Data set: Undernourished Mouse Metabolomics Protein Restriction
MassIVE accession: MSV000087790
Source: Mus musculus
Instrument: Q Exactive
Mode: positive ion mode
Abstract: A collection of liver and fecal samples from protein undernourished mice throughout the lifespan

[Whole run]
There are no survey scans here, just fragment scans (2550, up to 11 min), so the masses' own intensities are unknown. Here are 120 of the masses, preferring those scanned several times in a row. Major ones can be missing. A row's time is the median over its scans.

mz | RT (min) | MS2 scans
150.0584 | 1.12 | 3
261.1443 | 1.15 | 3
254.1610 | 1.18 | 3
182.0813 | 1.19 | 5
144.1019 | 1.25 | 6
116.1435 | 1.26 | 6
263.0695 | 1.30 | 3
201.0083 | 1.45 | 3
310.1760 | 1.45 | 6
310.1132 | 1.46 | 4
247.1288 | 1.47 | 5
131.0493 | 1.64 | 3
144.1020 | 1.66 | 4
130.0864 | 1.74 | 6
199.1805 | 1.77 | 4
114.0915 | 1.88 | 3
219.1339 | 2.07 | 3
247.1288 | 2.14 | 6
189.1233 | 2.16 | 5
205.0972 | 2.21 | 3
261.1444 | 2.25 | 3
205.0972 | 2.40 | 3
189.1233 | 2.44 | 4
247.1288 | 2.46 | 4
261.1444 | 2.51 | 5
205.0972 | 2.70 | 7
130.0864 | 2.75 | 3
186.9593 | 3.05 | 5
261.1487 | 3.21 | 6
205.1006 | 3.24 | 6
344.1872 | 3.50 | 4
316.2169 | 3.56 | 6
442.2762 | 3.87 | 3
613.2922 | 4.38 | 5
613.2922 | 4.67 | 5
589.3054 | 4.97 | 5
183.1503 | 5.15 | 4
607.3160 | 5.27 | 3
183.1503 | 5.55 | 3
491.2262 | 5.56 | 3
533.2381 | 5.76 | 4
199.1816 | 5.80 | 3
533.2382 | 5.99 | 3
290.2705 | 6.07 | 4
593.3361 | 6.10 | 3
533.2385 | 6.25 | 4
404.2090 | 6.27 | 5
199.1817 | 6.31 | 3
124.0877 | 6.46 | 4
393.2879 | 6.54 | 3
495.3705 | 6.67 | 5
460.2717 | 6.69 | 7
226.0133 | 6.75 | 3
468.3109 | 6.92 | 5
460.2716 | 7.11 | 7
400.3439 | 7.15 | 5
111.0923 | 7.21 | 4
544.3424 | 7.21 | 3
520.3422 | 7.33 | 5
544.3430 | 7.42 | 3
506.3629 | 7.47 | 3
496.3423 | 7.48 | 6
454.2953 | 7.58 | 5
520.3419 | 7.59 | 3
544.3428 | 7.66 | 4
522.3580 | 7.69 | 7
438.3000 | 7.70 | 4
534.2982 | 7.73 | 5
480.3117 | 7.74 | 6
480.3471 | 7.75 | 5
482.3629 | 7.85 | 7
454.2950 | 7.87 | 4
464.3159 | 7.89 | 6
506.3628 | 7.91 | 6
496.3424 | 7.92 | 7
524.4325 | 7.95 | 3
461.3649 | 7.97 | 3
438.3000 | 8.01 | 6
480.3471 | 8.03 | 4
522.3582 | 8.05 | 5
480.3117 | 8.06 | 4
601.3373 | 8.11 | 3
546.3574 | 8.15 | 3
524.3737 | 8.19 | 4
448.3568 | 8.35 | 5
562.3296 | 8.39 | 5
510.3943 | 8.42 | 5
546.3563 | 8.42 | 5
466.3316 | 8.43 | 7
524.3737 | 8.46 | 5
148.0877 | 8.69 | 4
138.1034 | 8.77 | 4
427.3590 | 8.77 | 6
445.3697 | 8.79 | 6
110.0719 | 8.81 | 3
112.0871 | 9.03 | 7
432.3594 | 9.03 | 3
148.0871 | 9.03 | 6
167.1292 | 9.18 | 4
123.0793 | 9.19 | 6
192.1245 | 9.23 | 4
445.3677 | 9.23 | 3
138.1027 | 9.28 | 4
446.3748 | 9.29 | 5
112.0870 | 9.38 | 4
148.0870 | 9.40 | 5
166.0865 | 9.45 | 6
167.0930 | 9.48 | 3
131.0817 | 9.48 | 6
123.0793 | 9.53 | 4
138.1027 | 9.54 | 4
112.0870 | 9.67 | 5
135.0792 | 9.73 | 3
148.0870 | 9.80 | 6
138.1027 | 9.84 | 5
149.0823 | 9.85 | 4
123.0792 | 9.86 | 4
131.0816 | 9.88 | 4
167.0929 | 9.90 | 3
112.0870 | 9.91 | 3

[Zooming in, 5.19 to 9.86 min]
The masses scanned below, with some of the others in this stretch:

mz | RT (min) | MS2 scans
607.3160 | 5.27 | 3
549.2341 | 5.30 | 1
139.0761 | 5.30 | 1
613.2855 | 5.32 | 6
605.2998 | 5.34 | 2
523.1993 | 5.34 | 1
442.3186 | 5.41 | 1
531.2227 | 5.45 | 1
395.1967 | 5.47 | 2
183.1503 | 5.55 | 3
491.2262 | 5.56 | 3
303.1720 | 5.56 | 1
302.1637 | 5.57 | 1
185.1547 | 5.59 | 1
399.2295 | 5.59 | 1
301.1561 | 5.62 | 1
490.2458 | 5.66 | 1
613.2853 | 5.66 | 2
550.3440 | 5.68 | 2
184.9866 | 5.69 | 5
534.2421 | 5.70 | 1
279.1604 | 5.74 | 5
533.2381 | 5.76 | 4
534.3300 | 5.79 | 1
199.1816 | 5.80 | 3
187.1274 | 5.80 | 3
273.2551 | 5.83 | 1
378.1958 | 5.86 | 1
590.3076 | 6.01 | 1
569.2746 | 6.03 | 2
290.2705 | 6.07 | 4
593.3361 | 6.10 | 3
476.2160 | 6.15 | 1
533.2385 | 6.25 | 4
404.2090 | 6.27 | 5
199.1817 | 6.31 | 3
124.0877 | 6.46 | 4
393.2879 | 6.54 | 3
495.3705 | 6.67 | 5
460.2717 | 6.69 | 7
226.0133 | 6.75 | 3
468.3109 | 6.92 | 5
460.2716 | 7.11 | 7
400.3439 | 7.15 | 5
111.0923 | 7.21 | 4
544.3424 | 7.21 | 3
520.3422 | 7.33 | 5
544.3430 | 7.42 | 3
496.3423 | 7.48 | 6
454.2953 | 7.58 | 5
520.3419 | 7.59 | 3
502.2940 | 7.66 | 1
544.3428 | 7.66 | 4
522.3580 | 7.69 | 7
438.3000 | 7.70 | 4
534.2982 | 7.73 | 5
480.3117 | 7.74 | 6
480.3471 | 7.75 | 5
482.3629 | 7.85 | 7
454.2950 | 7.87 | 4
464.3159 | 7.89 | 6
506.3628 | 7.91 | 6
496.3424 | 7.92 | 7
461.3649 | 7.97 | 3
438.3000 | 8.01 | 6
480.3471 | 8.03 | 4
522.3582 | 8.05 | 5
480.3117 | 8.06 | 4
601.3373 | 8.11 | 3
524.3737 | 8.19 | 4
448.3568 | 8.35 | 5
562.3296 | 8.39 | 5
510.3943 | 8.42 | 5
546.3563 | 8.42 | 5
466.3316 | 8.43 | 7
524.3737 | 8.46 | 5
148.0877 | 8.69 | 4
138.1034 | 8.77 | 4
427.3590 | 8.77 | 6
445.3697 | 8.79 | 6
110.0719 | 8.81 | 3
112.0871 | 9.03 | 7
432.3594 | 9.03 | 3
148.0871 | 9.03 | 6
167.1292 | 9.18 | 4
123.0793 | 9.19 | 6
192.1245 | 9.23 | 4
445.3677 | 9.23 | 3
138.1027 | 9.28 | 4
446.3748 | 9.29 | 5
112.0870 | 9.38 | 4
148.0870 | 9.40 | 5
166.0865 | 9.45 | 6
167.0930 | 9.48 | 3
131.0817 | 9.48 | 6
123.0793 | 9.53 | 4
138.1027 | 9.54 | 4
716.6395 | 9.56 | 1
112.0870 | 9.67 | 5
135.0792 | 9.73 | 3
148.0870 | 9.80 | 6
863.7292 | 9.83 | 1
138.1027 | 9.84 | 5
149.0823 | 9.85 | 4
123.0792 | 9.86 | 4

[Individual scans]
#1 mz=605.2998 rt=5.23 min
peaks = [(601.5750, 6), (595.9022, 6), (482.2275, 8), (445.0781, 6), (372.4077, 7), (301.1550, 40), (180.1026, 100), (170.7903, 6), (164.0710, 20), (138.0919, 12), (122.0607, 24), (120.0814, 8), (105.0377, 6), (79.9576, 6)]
Ion C33H41N4O7+, likely [M+H]+ of C33H40N4O7; structure open. Confidence 0.90.
Assigned peaks: 301.1550 C17H21N2O3+ | 180.1026 C10H14NO2+ | 164.0710 C9H10NO2+ | 138.0919 C8H12NO+ | 122.0607 C7H8NO+ | 120.0814 C8H10N+

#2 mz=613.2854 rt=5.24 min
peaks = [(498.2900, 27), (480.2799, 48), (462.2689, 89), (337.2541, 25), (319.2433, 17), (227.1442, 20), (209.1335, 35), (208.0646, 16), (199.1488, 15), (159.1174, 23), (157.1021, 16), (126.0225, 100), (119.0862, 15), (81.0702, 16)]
[M+NH4]+ of C26H45NO10S2; a weak lead is 3-Sulfocholyltaurine, CC(CCC(=O)NCCS(=O)(=O)O)C1CCC2C3C(O)CC4CC(OS(=O)(=O)O)CCC4(C)C3CC(O)C12C or something close to it. Confidence 0.52.
Possible structures for C26H45NO10S2 [M+NH4]+ (probability): 3-Sulfocholyltaurine, CC(CCC(=O)NCCS(=O)(=O)O)C1CCC2C3C(O)CC4CC(OS(=O)(=O)O)CCC4(C)C3CC(O)C12C, p=0.26 | CC(CCC(=O)NCCS(=O)(=O)O)C1CCC2C3C(OS(=O)(=O)O)CC4CC(O)CCC4(C)C3CC(O)C12C, p=0.16 | not listed, p=0.58
Assigned peaks: 480.2799 C22H42NO10+ | 227.1442 C16H19O+ | 208.0646 C7H14NO4S+ | 199.1488 C15H19+ | 159.1174 C12H15+ | 157.1021 C12H13+ | 126.0225 C2H8NO3S+ | 119.0862 C9H11+ | 81.0702 C6H9+

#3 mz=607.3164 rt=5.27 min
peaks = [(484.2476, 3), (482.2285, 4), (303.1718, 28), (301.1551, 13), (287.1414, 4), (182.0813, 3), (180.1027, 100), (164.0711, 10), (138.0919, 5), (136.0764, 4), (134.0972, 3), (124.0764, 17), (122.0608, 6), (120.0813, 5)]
Ion C33H43N4O7+, likely [M+H]+ of C33H42N4O7; structure open. Confidence 0.80.
Assigned peaks: 482.2285 C26H32N3O6+ | 303.1718 C17H23N2O3+ | 301.1551 C17H21N2O3+ | 287.1414 C16H19N2O3+ | 180.1027 C10H14NO2+ | 164.0711 C9H10NO2+ | 138.0919 C8H12NO+ | 124.0764 C7H10NO+ | 122.0608 C7H8NO+ | 120.0813 C8H10N+

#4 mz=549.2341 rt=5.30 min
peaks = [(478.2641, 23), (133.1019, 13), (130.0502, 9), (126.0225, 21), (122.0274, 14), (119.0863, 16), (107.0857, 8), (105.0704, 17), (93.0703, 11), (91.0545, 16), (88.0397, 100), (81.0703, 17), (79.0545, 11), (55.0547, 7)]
Low-mass fragments fit 133.1019 C10H13+, 130.0502 C5H8NO3+, 119.0863 C9H11+, 107.0857 C8H11+, 105.0704 C8H9+, 93.0703 C7H9+, 91.0545 C7H7+, 88.0397 C3H6NO2+, 81.0703 C6H9+, 79.0545 C6H7+, 55.0547 C4H7+. Often a marker: 91.0545 (benzyl or tropylium); isomers are possible.

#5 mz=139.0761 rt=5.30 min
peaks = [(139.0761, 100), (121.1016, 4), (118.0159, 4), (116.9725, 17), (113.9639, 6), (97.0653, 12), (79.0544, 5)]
Ion C8H11O2+, likely [M+H]+ of C8H10O2; structure open.

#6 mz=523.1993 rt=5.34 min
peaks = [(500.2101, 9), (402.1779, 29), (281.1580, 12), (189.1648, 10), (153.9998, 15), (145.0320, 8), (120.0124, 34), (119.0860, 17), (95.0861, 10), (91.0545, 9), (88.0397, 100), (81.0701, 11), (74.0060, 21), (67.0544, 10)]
Low-mass fragments fit 119.0860 C9H11+, 95.0861 C7H11+, 91.0545 C7H7+, 88.0397 C3H6NO2+, 81.0701 C6H9+, 67.0544 C5H7+.

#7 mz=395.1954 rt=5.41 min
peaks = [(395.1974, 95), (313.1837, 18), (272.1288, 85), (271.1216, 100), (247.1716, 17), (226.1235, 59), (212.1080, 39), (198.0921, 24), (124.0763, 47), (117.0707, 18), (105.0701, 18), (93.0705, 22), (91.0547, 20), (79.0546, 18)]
Low-mass fragments fit 124.0763 C7H10NO+, 117.0707 C9H9+, 105.0701 C8H9+, 93.0705 C7H9+, 91.0547 C7H7+, 79.0546 C6H7+. Often a marker: 91.0547 (benzyl or tropylium); isomers are possible.

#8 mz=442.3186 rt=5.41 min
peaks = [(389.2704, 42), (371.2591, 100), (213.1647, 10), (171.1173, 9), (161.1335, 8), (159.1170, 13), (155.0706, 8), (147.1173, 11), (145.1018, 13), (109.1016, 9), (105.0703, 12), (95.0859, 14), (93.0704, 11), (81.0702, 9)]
[M+NH4]+ of C24H40O6; a weak lead is alpha-Phocaecholic acid, CC(CC(O)C(=O)O)C1CCC2C3C(O)CC4CC(O)CCC4(C)C3CC(O)C12C or something close to it. Confidence 0.51.
Possible structures for C24H40O6 [M+NH4]+ (probability): alpha-Phocaecholic acid, CC(CC(O)C(=O)O)C1CCC2C3C(O)CC4CC(O)CCC4(C)C3CC(O)C12C, p=0.30 | CC(CC(O)C(=O)O)C1CC(O)C2C3C(O)CC4CC(O)CCC4(C)C3CCC12C, p=0.11 | 1b,3a,7b-Trihydroxy-5b-cholanoic acid, CC12CCC3C(C(O)CC4CC(O)CC(O)C43C)C1CCC2C(O)CCCC(=O)O, p=0.08 | CC(CCC(=O)O)C1CCC2C3C(O)CC4CC(O)CCC4(CO)C3CC(O)C12C, p=0.04 | CC(CCC(=O)O)C1(O)CCC2C3C(O)CC4CC(O)CCC4(C)C3CC(O)C21C, p=0.03 | not listed, p=0.44
Assigned peaks: 389.2704 C24H37O4+ (2 H2O + NH3 lost) | 371.2591 C24H35O3+ | 213.1647 C16H21+ | 171.1173 C13H15+ | 161.1335 C12H17+ | 159.1170 C12H15+ | 155.0706 C8H11O3+ | 147.1173 C11H15+ | 145.1018 C11H13+ | 109.1016 C8H13+ | 105.0703 C8H9+ | 95.0859 C7H11+ | 93.0704 C7H9+ | 81.0702 C6H9+

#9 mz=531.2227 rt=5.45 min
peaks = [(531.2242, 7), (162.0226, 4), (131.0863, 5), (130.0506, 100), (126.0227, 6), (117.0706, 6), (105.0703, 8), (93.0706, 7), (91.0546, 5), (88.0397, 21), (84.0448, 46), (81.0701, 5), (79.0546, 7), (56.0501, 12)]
Tentative formulas, best first: C23H35N2O12+, score 0.11. Low-mass fragments fit 131.0863 C10H11+, 130.0506 C5H8NO3+, 117.0706 C9H9+, 105.0703 C8H9+, 93.0706 C7H9+, 91.0546 C7H7+, 88.0397 C3H6NO2+, 84.0448 C4H6NO+, 81.0701 C6H9+, 79.0546 C6H7+, 56.0501 C3H6N+. Often a marker: 84.0448 (glutamate or glutamine fragment); isomers are possible.

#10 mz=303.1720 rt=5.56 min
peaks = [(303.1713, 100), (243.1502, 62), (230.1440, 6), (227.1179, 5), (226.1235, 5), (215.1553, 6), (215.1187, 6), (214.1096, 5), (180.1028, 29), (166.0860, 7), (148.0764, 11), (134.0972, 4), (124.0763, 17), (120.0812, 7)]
[M+H]+ of C17H22N2O3; a weak lead is CCC1=C(C)C(=O)NC1=Cc1[nH]c(C)c(CCC(=O)O)c1C or something close to it. Confidence 0.51.
Possible structures for C17H22N2O3 [M+H]+ (probability): CCC1=C(C)C(=O)NC1=Cc1[nH]c(C)c(CCC(=O)O)c1C, p=0.36 | CCC1=C(CC)C(=Cc2[nH]cc(CCC(=O)O)c2C)NC1=O, p=0.03 | not listed, p=0.61
Assigned peaks: 303.1713 C17H23N2O3+ precursor | 243.1502 C15H19N2O+ (C2H4O2 lost) | 227.1179 C14H15N2O+ (C3H8O2 lost) | 226.1235 C15H16NO+ (C2H7NO2 lost) | 215.1553 C14H19N2+ (C3H4O3 lost) | 215.1187 C13H15N2O+ (C4H8O2 lost) | 180.1028 C10H14NO2+ | 166.0860 C9H12NO2+ | 148.0764 C9H10NO+ | 134.0972 C9H12N+ | 124.0763 C7H10NO+ | 120.0812 C8H10N+

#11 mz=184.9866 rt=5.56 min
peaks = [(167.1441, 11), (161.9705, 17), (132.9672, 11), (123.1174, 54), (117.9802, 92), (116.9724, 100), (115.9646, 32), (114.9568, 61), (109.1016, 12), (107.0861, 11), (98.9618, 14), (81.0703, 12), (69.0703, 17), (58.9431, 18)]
Reads as inorganic or metal-containing ion. Confidence 0.80.

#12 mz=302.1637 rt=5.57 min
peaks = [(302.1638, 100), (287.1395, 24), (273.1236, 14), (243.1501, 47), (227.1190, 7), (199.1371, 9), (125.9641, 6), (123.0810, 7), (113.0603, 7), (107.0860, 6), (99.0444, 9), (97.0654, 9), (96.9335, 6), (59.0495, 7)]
Low-mass fragments fit 123.0810 C8H11O+, 113.0603 C6H9O2+, 107.0860 C8H11+, 99.0444 C5H7O2+, 97.0654 C6H9O+, 59.0495 C3H7O+.

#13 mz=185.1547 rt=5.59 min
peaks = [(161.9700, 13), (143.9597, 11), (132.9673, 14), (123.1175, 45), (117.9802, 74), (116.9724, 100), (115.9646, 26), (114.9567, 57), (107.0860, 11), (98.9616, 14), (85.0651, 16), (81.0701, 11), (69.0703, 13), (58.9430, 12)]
Ion C11H21O2+, likely [M+H]+ of C11H20O2; structure open. Much of the strong signal is not assigned to this ion.

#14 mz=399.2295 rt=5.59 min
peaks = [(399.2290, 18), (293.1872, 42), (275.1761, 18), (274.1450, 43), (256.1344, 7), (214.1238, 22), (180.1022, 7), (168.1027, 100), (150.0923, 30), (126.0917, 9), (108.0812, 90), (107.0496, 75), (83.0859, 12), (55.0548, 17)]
Ion C23H31N2O4+, likely [M+H]+ of C23H30N2O4; structure open. Confidence 0.82.
Assigned peaks: 399.2290 C23H31N2O4+ precursor | 293.1872 C16H25N2O3+ | 275.1761 C16H23N2O2+ | 274.1450 C16H20NO3+ | 256.1344 C16H18NO2+ | 214.1238 C14H16NO+ | 180.1022 C10H14NO2+ | 168.1027 C9H14NO2+ | 150.0923 C9H12NO+ | 126.0917 C7H12NO+ | 108.0812 C7H10N+ | 107.0496 C7H7O+ | 83.0859 C6H11+ | 55.0548 C4H7+

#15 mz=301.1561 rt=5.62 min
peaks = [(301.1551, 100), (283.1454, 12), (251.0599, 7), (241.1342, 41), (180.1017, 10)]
Ion C17H21N2O3+, likely [M+H]+ of C17H20N2O3; structure open. Confidence 0.78.
Assigned peaks: 301.1551 C17H21N2O3+ precursor | 283.1454 C17H19N2O2+ (H2O lost) | 241.1342 C15H17N2O+ (C2H4O2 lost) | 180.1017 C10H14NO2+

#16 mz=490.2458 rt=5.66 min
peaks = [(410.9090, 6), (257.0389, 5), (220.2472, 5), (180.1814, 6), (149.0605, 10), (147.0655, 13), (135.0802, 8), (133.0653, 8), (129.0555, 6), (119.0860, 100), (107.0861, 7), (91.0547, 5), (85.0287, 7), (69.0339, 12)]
Tentative formulas, best first: C26H36NO8+, score 0.76. If C26H36NO8+: assigned product ions: 149.0605 C9H9O2+, 147.0655 C6H11O4+, 135.0802 C9H11O+, 133.0653 C9H9O+, 129.0555 C6H9O3+, 119.0860 C9H11+, 107.0861 C8H11+, 91.0547 C7H7+, 85.0287 C4H5O2+, 69.0339 C4H5O+.

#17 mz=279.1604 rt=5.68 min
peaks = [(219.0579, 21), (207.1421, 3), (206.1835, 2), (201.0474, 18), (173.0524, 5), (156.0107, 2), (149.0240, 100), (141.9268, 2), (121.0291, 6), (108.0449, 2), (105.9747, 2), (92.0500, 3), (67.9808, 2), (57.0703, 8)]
[M+H]+ of C16H22O4; probably Dibutyl phthalate, CCCCOC(=O)c1ccccc1C(=O)OCCCC or a near isomer. This scan alone may not settle the call. Confidence 0.72.
Assigned peaks: 149.0240 C8H5O3+ | 121.0291 C7H5O2+ | 57.0703 C4H9+

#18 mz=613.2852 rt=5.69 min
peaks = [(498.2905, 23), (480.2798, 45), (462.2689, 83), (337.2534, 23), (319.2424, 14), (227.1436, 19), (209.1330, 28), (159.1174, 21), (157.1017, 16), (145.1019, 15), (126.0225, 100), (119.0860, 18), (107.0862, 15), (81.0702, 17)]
[M+NH4]+ of C26H45NO10S2; a weak lead is 3-Sulfocholyltaurine, CC(CCC(=O)NCCS(=O)(=O)O)C1CCC2C3C(O)CC4CC(OS(=O)(=O)O)CCC4(C)C3CC(O)C12C or something close to it. Confidence 0.52.
Possible structures for C26H45NO10S2 [M+NH4]+ (probability): 3-Sulfocholyltaurine, CC(CCC(=O)NCCS(=O)(=O)O)C1CCC2C3C(O)CC4CC(OS(=O)(=O)O)CCC4(C)C3CC(O)C12C, p=0.26 | CC(CCC(=O)NCCS(=O)(=O)O)C1CCC2C3C(OS(=O)(=O)O)CC4CC(O)CCC4(C)C3CC(O)C12C, p=0.16 | not listed, p=0.58
Assigned peaks: 480.2798 C22H42NO10+ | 227.1436 C16H19O+ | 159.1174 C12H15+ | 157.1017 C12H13+ | 145.1019 C11H13+ | 126.0225 C2H8NO3S+ | 119.0860 C9H11+ | 107.0862 C8H11+ | 81.0702 C6H9+

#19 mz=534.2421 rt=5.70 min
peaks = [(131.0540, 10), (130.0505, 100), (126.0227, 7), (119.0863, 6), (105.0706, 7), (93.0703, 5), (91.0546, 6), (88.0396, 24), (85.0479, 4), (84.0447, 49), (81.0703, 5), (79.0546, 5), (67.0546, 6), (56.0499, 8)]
Low-mass fragments fit 130.0505 C5H8NO3+, 119.0863 C9H11+, 105.0706 C8H9+, 93.0703 C7H9+, 91.0546 C7H7+, 88.0396 C3H6NO2+, 84.0447 C4H6NO+, 81.0703 C6H9+, 67.0546 C5H7+, 56.0499 C3H6N+. Often a marker: 84.0447 (glutamate or glutamine fragment); isomers are possible.

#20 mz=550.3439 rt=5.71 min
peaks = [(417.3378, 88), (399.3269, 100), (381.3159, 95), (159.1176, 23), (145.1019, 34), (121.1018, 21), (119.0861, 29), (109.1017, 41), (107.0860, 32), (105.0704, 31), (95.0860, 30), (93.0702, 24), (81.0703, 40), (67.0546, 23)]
Composition C27H52NO8S+; not identified further. Confidence 0.99.
Assigned peaks: 159.1176 C12H15+ | 145.1019 C11H13+ | 121.1018 C9H13+ | 119.0861 C9H11+ | 109.1017 C8H13+ | 107.0860 C8H11+ | 105.0704 C8H9+ | 95.0860 C7H11+ | 93.0702 C7H9+ | 81.0703 C6H9+ | 67.0546 C5H7+

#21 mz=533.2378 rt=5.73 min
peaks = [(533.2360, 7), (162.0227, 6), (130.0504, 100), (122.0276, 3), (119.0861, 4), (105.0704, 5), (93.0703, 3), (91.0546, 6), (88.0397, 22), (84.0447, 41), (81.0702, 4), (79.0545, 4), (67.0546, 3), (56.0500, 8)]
Low-mass fragments fit 130.0504 C5H8NO3+, 105.0704 C8H9+, 91.0546 C7H7+, 88.0397 C3H6NO2+, 84.0447 C4H6NO+, 56.0500 C3H6N+. Often a marker: 84.0447 (glutamate or glutamine fragment); isomers are possible.

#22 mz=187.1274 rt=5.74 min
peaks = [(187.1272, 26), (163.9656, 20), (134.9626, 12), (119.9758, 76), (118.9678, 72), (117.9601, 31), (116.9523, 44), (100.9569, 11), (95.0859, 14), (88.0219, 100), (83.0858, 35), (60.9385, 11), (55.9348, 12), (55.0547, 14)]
[M+H]+ of C9H18N2S; best candidate, uncertain: 3-cyclohexyl-1,1-dimethylthiourea, CN(C)C(=S)NC1CCCCC1. Much of the strong signal is not assigned to this ion.

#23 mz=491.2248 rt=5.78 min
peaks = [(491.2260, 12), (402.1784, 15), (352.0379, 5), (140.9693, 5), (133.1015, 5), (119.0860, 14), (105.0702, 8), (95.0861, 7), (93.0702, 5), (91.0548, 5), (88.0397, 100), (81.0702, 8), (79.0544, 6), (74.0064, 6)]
Ion C22H39N2O6S2+, likely [M+H]+ of C22H38N2O6S2; structure open. Confidence 0.72.
Assigned peaks: 491.2260 C22H39N2O6S2+ precursor | 402.1784 C19H32NO4S2+ (C3H7NO2 lost) | 133.1015 C10H13+ | 119.0860 C9H11+ | 105.0702 C8H9+ | 95.0861 C7H11+ | 93.0702 C7H9+ | 91.0548 C7H7+ | 88.0397 C3H6NO2+ | 81.0702 C6H9+ | 79.0544 C6H7+ | 74.0064 C2H4NS+

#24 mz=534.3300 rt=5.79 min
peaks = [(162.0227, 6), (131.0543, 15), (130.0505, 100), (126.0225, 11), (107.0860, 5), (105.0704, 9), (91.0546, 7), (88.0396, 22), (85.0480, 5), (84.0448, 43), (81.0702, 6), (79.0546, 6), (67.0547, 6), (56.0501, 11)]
Tentative composition C26H48NO10+. Another ion of the same compound would help confirm this. Confidence 0.53.
Assigned peaks: 130.0505 C5H8NO3+ | 107.0860 C8H11+ | 105.0704 C8H9+ | 91.0546 C7H7+ | 88.0396 C3H6NO2+ | 84.0448 C4H6NO+ | 81.0702 C6H9+ | 79.0546 C6H7+ | 67.0547 C5H7+ | 56.0501 C3H6N+

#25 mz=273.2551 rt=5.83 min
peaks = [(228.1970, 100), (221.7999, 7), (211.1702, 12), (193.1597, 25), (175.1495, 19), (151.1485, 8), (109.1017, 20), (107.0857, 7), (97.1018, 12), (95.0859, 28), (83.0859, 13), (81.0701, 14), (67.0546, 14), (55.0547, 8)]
Tentative composition C15H33N2O2+. This scan alone may not settle the call. Confidence 0.68.
Assigned peaks: 228.1970 C13H26NO2+ (C2H7N lost) | 109.1017 C8H13+ | 107.0857 C8H11+ | 97.1018 C7H13+ | 95.0859 C7H11+ | 83.0859 C6H11+ | 81.0701 C6H9+ | 67.0546 C5H7+ | 55.0547 C4H7+

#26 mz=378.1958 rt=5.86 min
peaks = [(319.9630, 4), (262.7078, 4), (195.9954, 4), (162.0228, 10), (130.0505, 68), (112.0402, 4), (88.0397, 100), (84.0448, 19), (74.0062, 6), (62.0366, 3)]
Tentative formulas, best first: C17H32NO6S+, score 0.72. If right, neutral C17H31NO6S, [M+H]+. If C17H32NO6S+: fragments: 162.0228 C5H8NO3S+, 130.0505 C5H8NO3+, 88.0397 C3H6NO2+, 84.0448 C4H6NO+, 74.0062 C2H4NS+.

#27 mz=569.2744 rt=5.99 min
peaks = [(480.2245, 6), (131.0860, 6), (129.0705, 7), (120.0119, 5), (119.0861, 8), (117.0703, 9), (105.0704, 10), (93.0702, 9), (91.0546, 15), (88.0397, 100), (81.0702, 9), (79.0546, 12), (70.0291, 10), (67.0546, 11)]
Ion C28H45N2O6S2+, likely [M+H]+ of C28H44N2O6S2; structure open. Confidence 0.78.
Assigned peaks: 480.2245 C25H38NO4S2+ (C3H7NO2 lost) | 131.0860 C10H11+ | 129.0705 C10H9+ | 120.0119 C3H6NO2S+ | 119.0861 C9H11+ | 117.0703 C9H9+ | 105.0704 C8H9+ | 93.0702 C7H9+ | 91.0546 C7H7+ | 88.0397 C3H6NO2+ | 81.0702 C6H9+ | 79.0546 C6H7+ | 70.0291 C3H4NO+ | 67.0546 C5H7+

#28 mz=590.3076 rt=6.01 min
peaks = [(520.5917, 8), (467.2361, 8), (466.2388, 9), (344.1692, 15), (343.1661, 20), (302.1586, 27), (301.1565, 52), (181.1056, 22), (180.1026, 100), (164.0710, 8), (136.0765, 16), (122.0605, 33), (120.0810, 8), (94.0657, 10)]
Ion C33H41N4O6+, likely [M+H]+ of C33H40N4O6; structure open. Confidence 0.86. Class: Tetrapyrroles and derivatives. The selected precursor is its M+1 isotope peak.

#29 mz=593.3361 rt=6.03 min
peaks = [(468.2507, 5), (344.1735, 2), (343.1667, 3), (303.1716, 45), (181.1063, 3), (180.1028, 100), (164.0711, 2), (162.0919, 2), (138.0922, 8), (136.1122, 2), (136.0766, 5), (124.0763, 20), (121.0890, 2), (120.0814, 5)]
Likely Urobilinogen, CCC1=C(C)C(Cc2[nH]c(Cc3[nH]c(CC4NC(=O)C(C)=C4CC)c(C)c3CCC(=O)O)c(CCC(=O)O)c2C)NC1=O (C33H44N4O6, [M+H]+). Confidence 0.71. Class: Tetrapyrroles and derivatives.
Possible structures for C33H44N4O6 [M+H]+ (probability): Urobilinogen, CCC1=C(C)C(Cc2[nH]c(Cc3[nH]c(CC4NC(=O)C(C)=C4CC)c(C)c3CCC(=O)O)c(CCC(=O)O)c2C)NC1=O, p=0.71 | CCC1=C(C)C(Cc2[nH]c(Cc3[nH]c(CC4NC(=O)C(CC)=C4C)c(C)c3CCC(=O)O)c(CCC(=O)O)c2C)NC1=O, p=0.06 | not listed, p=0.23
Assigned peaks: 468.2507 C26H34N3O5+ | 303.1716 C17H23N2O3+ | 180.1028 C10H14NO2+ | 138.0922 C8H12NO+ | 136.0766 C8H10NO+ | 124.0763 C7H10NO+ | 120.0814 C8H10N+

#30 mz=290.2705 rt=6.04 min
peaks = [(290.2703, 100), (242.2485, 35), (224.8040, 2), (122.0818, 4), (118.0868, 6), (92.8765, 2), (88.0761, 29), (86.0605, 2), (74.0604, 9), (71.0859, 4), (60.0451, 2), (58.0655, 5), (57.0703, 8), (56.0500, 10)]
Ion C16H36NO3+, likely [M+H]+ of C16H35NO3; structure open. Confidence 0.89.
Possible structures for C16H35NO3 [M+H]+ (probability): N,N-bis(2-hydroxyethyl)dodecan-1-amine oxide, CCCCCCCCCCCC[N+]([O-])(CCO)CCO, p=0.49 | not listed, p=0.51
Assigned peaks: 290.2703 C16H36NO3+ precursor | 242.2485 C15H32NO+ (CH4O2 lost) | 122.0818 C4H12NO3+ | 118.0868 C5H12NO2+ | 88.0761 C4H10NO+ | 86.0605 C4H8NO+ | 74.0604 C3H8NO+ | 71.0859 C5H11+ | 60.0451 C2H6NO+ | 58.0655 C3H8N+ | 57.0703 C4H9+ | 56.0500 C3H6N+

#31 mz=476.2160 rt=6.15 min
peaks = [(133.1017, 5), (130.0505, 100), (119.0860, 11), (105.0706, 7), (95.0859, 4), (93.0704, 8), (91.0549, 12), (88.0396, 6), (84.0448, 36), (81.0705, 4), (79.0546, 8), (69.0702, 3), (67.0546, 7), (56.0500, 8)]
Tentative composition C21H34NO11+. Confidence 0.54.
Assigned peaks: 133.1017 C10H13+ | 130.0505 C5H8NO3+ | 119.0860 C9H11+ | 105.0706 C8H9+ | 93.0704 C7H9+ | 91.0549 C7H7+ | 88.0396 C3H6NO2+ | 84.0448 C4H6NO+ | 81.0705 C6H9+ | 79.0546 C6H7+ | 67.0546 C5H7+ | 56.0500 C3H6N+

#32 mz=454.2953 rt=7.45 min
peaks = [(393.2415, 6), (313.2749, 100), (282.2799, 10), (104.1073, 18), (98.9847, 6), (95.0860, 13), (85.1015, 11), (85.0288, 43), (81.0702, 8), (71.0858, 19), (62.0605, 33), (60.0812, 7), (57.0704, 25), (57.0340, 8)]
Fragments are those of a lysophosphatidylethanolamine. Mass fits LPE 16:0, C21H44NO7P, as [M+H]+.
Assigned peaks: 393.2415 C19H38O6P+ (C2H7NO lost) | 313.2749 C19H37O3+ | 282.2799 C18H36NO+ | 98.9847 H4O4P+ | 95.0860 C7H11+ | 85.1015 C6H13+ | 85.0288 C4H5O2+ | 81.0702 C6H9+ | 71.0858 C5H11+ | 62.0605 C2H8NO+ | 57.0704 C4H9+ | 57.0340 C3H5O+

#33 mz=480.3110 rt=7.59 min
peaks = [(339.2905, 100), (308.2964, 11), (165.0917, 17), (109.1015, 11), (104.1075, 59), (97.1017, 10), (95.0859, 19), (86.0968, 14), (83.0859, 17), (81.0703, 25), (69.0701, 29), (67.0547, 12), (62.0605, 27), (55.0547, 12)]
[M+H]+ of LPE 18:1, C23H46NO7P (rule-based lipid annotation).
Assigned peaks: 339.2905 C21H39O3+ | 308.2964 C20H38NO+ | 165.0917 C10H13O2+ | 109.1015 C8H13+ | 97.1017 C7H13+ | 95.0859 C7H11+ | 83.0859 C6H11+ | 81.0703 C6H9+ | 69.0701 C5H9+ | 67.0547 C5H7+ | 62.0605 C2H8NO+ | 55.0547 C4H7+

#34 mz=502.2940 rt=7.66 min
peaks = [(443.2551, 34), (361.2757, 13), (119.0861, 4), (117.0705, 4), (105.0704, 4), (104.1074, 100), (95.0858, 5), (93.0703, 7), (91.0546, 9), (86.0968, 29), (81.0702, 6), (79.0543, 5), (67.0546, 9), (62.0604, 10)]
Elutes with scan 33, and the two masses fit one molecule, C23H46NO7P, as [M+H]+ there and [M+Na]+ here. Tentatively the lipid LPC 15:1 (C23H46NO7P, [M+Na]+). Another ion of the same compound would help confirm this. Confidence 0.88.
Assigned peaks: 443.2551 C21H41NaO6P+ (C2H5NO lost) | 105.0704 C8H9+ | 104.1074 C5H14NO+ | 95.0858 C7H11+ | 93.0703 C7H9+ | 91.0546 C7H7+ | 86.0968 C5H12N+ | 81.0702 C6H9+ | 79.0543 C6H7+ | 67.0546 C5H7+ | 62.0604 C2H8NO+

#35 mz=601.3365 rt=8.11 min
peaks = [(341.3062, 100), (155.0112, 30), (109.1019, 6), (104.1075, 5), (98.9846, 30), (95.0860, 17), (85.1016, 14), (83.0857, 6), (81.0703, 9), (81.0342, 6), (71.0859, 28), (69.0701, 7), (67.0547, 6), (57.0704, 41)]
Probably LPI 18:0, C27H53O12P, as [M+H]+. Confidence 0.76.
Assigned peaks: 341.3062 C21H41O3+ | 155.0112 C3H8O5P+ | 109.1019 C8H13+ | 98.9846 H4O4P+ | 95.0860 C7H11+ | 85.1016 C6H13+ | 83.0857 C6H11+ | 81.0703 C6H9+ | 81.0342 C5H5O+ | 71.0859 C5H11+ | 69.0701 C5H9+ | 67.0547 C5H7+ | 57.0704 C4H9+

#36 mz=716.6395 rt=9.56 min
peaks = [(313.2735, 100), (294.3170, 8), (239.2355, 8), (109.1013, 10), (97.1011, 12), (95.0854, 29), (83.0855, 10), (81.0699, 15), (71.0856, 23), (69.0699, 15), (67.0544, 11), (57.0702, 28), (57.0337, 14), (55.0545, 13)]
Low-mass fragments fit 109.1013 C8H13+, 97.1011 C7H13+, 95.0854 C7H11+, 83.0855 C6H11+, 81.0699 C6H9+, 71.0856 C5H11+, 69.0699 C5H9+, 67.0544 C5H7+, 57.0702 C4H9+, 57.0337 C3H5O+, 55.0545 C4H7+.

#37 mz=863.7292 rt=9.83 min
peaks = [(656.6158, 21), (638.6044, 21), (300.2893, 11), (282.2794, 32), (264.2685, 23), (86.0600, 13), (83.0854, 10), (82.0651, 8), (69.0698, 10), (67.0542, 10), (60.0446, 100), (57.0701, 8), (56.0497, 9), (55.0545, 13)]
Low-mass fragments fit 86.0600 C4H8NO+, 83.0854 C6H11+, 82.0651 C5H8N+, 69.0698 C5H9+, 67.0542 C5H7+, 60.0446 C2H6NO+, 57.0701 C4H9+, 56.0497 C3H6N+, 55.0545 C4H7+.

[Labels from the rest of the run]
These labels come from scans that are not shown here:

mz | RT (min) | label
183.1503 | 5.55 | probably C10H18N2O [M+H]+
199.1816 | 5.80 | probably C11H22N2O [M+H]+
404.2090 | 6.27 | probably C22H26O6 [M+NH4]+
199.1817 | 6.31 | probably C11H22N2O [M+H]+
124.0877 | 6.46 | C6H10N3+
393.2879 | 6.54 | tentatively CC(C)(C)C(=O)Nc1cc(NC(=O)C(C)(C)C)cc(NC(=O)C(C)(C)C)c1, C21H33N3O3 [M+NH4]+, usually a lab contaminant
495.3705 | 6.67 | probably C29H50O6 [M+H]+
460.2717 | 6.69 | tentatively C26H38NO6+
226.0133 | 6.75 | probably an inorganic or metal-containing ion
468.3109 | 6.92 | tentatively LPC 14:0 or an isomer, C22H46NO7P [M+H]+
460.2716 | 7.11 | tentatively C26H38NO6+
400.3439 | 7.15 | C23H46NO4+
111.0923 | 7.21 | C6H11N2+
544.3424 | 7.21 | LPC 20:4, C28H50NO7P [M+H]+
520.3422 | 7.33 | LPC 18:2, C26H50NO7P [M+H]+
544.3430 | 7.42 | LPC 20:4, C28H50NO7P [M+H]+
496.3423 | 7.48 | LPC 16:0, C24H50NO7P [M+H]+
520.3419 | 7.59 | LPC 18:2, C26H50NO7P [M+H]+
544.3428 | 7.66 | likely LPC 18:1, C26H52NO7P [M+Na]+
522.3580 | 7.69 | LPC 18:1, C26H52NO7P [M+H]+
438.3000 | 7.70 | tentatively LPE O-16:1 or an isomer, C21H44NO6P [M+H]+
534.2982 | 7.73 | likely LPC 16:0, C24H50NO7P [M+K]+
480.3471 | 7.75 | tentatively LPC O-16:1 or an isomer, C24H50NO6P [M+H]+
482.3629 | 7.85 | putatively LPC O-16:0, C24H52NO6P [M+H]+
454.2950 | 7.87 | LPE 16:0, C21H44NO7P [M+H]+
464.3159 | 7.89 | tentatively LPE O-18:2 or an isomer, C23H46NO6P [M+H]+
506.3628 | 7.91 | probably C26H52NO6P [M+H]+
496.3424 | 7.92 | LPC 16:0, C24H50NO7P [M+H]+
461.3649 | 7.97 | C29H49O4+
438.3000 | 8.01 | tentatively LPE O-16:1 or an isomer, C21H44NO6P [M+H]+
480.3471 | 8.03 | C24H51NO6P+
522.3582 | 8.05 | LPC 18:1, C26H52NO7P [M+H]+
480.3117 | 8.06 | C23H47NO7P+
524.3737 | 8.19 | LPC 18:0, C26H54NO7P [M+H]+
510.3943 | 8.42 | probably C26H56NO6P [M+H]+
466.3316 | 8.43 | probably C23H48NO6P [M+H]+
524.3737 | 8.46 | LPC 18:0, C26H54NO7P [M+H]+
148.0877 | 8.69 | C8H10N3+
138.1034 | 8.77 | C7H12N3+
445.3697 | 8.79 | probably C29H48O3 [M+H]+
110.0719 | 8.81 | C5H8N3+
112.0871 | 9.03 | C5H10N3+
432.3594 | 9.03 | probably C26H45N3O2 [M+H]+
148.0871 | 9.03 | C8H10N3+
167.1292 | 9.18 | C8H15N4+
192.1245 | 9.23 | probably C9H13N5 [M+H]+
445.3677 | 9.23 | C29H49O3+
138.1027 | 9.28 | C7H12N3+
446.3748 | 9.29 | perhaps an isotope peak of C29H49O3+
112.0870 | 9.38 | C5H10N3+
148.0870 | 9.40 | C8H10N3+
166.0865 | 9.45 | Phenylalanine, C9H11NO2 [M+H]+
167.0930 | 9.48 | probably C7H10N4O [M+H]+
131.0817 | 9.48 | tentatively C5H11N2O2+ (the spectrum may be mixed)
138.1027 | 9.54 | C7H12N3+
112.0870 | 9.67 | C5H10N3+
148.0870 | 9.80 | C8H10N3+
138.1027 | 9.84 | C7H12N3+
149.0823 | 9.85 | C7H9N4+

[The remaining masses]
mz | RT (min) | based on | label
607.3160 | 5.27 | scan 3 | probably C33H42N4O7 [M+H]+
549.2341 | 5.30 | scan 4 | no label
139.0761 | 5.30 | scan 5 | probably C8H10O2 [M+H]+
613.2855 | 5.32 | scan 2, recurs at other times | tentatively 3-Sulfocholyltaurine or an isomer, C26H45NO10S2 [M+NH4]+ (perhaps background, or a peak's tail)
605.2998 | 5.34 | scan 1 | probably C33H40N4O7 [M+H]+
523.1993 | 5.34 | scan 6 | no label
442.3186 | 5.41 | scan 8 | tentatively alpha-Phocaecholic acid or an isomer, C24H40O6 [M+NH4]+
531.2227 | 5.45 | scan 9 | no label
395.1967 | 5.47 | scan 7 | no label
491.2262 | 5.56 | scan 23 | probably C22H38N2O6S2 [M+H]+
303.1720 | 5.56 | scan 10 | tentatively CCC1=C(C)C(=O)NC1=Cc1[nH]c(C)c(CCC(=O)O)c1C or an isomer, C17H22N2O3 [M+H]+
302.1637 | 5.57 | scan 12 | no label
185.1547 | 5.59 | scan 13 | probably C11H20O2 [M+H]+ (the spectrum may be mixed)
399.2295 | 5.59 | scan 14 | probably C23H30N2O4 [M+H]+
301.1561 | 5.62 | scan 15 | probably C17H20N2O3 [M+H]+
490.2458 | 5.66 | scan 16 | no label
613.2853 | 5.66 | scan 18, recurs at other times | tentatively 3-Sulfocholyltaurine or an isomer, C26H45NO10S2 [M+NH4]+ (perhaps background, or a peak's tail)
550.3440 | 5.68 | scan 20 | C27H52NO8S+
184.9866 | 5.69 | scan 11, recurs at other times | probably an inorganic or metal-containing ion (perhaps background, or a peak's tail)
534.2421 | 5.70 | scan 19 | no label
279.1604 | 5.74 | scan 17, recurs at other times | likely Dibutyl phthalate or an isomer, C16H22O4 [M+H]+, usually a lab contaminant (perhaps background, or a peak's tail)
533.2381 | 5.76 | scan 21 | no label
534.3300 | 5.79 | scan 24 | tentatively C26H48NO10+
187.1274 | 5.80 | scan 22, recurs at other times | tentatively 3-cyclohexyl-1,1-dimethylthiourea, C9H18N2S [M+H]+ (the spectrum may be mixed) (perhaps background, or a peak's tail)
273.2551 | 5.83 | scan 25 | tentatively C15H33N2O2+
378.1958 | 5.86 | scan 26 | no label
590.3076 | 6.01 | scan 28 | perhaps an isotope peak of C33H41N4O6+
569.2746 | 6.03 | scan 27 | probably C28H44N2O6S2 [M+H]+
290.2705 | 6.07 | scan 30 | probably C16H35NO3 [M+H]+
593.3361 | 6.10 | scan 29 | likely Urobilinogen, C33H44N4O6 [M+H]+
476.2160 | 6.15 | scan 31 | tentatively C21H34NO11+
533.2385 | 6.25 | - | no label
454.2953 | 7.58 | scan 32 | LPE 16:0, C21H44NO7P [M+H]+
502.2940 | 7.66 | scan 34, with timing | probably [M+Na]+ of the molecule that gives 480.3117 (LPE 18:1)
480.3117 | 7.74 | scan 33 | LPE 18:1, C23H46NO7P [M+H]+
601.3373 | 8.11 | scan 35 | likely LPI 18:0, C27H53O12P [M+H]+
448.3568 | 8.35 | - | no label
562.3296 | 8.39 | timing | probably [M+K]+ of the molecule that gives 524.3737 (LPC 18:0)
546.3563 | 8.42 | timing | probably [M+Na]+ of the molecule that gives 524.3737 (LPC 18:0)
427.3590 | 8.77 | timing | probably [M+H-H2O]+ of the molecule that gives 445.3697 (C29H48O3)
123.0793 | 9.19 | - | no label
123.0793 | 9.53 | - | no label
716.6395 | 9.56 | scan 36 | no label
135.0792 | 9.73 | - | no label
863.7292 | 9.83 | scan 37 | no label
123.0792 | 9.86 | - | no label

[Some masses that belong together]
- At 7.74 min, 2 masses probably come from one molecule, LPE 18:1 (C23H46NO7P): 480.3117 [M+H]+ and 502.2940 [M+Na]+.
- At 8.46 min, 3 masses probably come from one molecule, LPC 18:0 (C26H54NO7P): 524.3737 [M+H]+, 546.3563 [M+Na]+ and 562.3296 [M+K]+.
- At 8.79 min, 2 masses probably come from one molecule, C29H48O3: 445.3697 [M+H]+ and 427.3590 [M+H-H2O]+.